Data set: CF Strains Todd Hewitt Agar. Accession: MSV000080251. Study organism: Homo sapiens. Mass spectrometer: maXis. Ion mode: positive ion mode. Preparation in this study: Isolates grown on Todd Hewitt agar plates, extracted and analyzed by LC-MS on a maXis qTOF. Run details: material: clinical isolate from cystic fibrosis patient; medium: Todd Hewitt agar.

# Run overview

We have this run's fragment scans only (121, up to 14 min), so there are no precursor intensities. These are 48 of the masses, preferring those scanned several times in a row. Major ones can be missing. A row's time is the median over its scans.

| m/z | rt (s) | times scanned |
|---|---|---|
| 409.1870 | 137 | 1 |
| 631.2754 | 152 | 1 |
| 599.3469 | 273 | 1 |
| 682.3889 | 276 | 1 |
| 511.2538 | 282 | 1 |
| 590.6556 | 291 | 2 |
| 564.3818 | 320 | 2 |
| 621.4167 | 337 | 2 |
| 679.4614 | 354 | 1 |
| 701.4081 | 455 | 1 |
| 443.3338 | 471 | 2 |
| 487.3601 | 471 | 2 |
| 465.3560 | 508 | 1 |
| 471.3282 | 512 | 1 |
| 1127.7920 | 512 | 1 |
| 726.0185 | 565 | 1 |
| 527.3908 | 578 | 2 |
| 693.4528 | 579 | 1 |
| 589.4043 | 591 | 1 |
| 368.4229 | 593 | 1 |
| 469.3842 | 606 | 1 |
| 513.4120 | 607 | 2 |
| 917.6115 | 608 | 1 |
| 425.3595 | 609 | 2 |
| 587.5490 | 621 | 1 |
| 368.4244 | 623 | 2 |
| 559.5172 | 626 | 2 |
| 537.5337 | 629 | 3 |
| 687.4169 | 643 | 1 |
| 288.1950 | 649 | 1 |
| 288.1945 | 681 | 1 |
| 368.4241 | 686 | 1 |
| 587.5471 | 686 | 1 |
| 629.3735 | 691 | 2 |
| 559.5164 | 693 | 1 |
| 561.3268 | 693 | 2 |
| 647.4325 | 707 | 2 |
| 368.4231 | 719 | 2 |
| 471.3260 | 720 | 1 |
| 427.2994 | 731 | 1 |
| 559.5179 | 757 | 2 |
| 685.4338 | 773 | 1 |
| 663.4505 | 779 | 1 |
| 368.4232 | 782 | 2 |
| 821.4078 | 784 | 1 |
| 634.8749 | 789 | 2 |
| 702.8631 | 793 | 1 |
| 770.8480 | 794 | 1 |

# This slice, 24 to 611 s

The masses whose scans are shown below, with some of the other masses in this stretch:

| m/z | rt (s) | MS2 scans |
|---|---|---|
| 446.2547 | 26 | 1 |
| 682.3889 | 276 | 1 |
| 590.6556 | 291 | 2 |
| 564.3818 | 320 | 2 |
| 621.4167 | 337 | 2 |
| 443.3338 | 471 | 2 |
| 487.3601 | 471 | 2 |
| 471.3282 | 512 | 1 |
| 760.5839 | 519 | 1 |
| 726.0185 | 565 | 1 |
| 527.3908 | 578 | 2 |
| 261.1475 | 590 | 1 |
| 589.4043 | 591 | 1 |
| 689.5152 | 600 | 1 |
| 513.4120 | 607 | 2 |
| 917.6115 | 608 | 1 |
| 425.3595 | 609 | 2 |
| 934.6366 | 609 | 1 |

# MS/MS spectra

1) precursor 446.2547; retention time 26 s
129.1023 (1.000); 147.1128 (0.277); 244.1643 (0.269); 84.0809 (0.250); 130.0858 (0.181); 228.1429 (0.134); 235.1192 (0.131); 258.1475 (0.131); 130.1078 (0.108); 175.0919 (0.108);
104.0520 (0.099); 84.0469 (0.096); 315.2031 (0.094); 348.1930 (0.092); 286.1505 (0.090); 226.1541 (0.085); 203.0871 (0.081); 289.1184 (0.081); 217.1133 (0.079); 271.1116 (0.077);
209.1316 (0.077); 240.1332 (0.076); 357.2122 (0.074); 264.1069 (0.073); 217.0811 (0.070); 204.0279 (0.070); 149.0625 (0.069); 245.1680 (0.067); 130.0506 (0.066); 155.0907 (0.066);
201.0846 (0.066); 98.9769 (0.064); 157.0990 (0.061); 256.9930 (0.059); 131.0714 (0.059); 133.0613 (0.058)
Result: Low-mass fragments fit 84.0809 C5H10N+. Commonly read as 84.0809 (lysine or pipecolate immonium), though other structures fit.

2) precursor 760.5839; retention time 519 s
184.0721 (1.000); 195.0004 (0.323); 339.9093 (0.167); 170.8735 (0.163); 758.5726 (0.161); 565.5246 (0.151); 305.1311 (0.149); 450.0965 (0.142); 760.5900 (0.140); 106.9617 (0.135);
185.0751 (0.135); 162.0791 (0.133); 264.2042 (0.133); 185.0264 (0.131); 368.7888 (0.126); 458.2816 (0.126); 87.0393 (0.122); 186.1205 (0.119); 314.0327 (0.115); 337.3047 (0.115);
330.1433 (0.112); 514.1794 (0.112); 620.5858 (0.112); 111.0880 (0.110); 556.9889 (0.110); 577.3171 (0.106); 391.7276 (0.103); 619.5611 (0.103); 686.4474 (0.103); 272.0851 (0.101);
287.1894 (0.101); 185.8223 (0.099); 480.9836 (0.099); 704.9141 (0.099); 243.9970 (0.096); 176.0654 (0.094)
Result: Ion formula C42H83NO8P+; adduct and structure open.

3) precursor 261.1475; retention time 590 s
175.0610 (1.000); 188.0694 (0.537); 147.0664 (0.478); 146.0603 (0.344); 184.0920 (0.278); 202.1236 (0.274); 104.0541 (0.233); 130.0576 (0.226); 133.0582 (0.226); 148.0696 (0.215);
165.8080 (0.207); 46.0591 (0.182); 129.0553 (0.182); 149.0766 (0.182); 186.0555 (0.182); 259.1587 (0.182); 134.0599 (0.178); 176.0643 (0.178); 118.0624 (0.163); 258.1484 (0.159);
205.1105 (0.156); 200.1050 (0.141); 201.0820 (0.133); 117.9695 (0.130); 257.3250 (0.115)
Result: Best ion formula, uncertain: C16H21O3+. A better scan would help confirm this. Some main peaks are unassigned, so the spectrum may be mixed.

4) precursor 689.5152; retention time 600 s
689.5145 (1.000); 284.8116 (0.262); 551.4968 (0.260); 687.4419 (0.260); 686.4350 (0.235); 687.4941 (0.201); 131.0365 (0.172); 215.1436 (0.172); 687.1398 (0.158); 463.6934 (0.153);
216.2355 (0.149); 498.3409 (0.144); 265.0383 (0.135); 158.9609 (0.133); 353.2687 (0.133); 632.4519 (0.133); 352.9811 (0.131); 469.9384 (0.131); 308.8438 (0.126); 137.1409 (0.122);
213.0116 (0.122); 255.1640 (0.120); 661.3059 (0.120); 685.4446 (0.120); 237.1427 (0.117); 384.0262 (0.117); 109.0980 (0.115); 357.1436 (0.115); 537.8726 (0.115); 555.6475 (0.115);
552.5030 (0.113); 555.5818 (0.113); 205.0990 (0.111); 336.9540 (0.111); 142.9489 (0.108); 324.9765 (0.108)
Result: Best ion formula, uncertain: C38H74O8P+. A better scan would help confirm this. Some main peaks are unassigned, so the spectrum may be mixed.

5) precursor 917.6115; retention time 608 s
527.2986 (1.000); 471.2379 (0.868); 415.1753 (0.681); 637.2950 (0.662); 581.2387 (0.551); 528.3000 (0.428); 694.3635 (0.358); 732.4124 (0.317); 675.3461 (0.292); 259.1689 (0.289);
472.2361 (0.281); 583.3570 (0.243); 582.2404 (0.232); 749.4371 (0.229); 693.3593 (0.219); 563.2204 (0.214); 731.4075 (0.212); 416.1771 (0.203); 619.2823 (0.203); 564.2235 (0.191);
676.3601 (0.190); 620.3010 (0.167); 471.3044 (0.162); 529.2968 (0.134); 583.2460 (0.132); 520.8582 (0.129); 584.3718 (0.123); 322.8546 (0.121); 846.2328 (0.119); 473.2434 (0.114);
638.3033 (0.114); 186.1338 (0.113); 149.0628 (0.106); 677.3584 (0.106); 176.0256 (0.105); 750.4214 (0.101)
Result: Tentatively CC(C)(C)c1cc(CCC(=O)OCC(CO)(COC(=O)CCc2cc(C(C)(C)C)c(O)c(C(C)(C)C)c2)COC(=O)CCc2cc(C(C)(C)C)c(O)c(C(C)(C)C)c2)cc(C(C)(C)C)c1O (C56H84O10, [M+H]+). A better scan would help confirm this.
Assigned peaks:
m/z 259.1689 C17H23O2+
m/z 415.1753 C23H27O7+
m/z 471.2379 C27H35O7+
m/z 471.3044 C36H39+
m/z 527.2986 C31H43O7+
m/z 581.2387 C32H37O10+
m/z 583.3570 C35H51O7+
m/z 637.2950 C36H45O10+
m/z 675.3461 C40H51O9+
m/z 693.3593 C40H53O10+
m/z 731.4075 C44H59O9+
Ranked candidates for C56H84O10 [M+H]+:
CC(C)(C)c1cc(CCC(=O)OCC(CO)(COC(=O)CCc2cc(C(C)(C)C)c(O)c(C(C)(C)C)c2)COC(=O)CCc2cc(C(C)(C)C)c(O)c(C(C)(C)C)c2)cc(C(C)(C)C)c1O (0.68)
not listed (0.32)

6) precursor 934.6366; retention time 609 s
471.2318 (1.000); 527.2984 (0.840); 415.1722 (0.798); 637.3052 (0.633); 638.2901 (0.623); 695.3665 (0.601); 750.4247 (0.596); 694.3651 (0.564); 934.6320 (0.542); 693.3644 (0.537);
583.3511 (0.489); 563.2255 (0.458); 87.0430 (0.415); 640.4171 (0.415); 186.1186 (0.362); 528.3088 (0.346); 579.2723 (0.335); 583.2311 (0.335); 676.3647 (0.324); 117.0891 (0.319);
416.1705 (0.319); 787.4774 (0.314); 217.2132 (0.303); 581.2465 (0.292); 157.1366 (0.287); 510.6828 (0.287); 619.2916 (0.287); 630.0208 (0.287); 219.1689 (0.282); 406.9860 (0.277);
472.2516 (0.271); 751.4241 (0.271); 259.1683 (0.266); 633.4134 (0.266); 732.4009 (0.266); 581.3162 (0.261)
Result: Elutes with scan 5, and the two masses fit one molecule, C56H84O10, as [M+H]+ there and [M+NH4]+ here. That would make the ion C56H88NO10+.
Assigned peaks:
m/z 87.0430 C4H7O2+
m/z 259.1683 C17H23O2+
m/z 415.1722 C23H27O7+
m/z 416.1705 C22H26NO7+
m/z 471.2318 C34H31O2+
m/z 472.2516 C23H38NO9+
m/z 527.2984 C31H43O7+
m/z 528.3088 C34H42NO4+
m/z 633.4134 C40H57O6+
m/z 638.2901 C35H44NO10+
m/z 640.4171 C38H58NO7+
m/z 693.3644 C40H53O10+
m/z 750.4247 C43H60NO10+
m/z 934.6320 C56H88NO10+ (precursor)

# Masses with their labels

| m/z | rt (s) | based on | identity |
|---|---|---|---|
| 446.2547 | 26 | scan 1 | unlabelled |
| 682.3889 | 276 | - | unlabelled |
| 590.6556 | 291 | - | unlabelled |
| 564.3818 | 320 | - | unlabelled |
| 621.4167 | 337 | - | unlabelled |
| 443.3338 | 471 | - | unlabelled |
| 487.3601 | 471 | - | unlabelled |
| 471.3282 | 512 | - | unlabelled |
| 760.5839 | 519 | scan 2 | probably C42H83NO8P+ |
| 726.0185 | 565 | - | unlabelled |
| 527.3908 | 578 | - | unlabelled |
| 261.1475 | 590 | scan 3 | tentatively C16H21O3+ (the spectrum may be mixed) |
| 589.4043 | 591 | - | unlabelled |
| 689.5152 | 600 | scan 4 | tentatively C38H74O8P+ (the spectrum may be mixed) |
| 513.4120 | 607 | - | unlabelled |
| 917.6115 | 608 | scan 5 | tentatively CC(C)(C)c1cc(CCC(=O)OCC(CO)(COC(=O)CCc2cc(C(C)(C)C)c(O)c(C(C)(C)C)c2)COC(=O)CCc2cc(C(C)(C)C)c(O)c(C(C)(C)C)c2)cc(C(C)(C)C)c1O, C56H84O10 [M+H]+, usually a lab contaminant |
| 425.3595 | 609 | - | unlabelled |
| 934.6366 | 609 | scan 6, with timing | probably [M+NH4]+ of the molecule that gives 917.6115 (C56H84O10), usually a lab contaminant |

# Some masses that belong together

- At 608 s, 2 masses probably come from one molecule, tentatively CC(C)(C)c1cc(CCC(=O)OCC(CO)(COC(=O)CCc2cc(C(C)(C)C)c(O)c(C(C)(C)C)c2)COC(=O)CCc2cc(C(C)(C)C)c(O)c(C(C)(C)C)c2)cc(C(C)(C)C)c1O (C56H84O10), usually a lab contaminant: 917.6115 [M+H]+ and 934.6366 [M+NH4]+.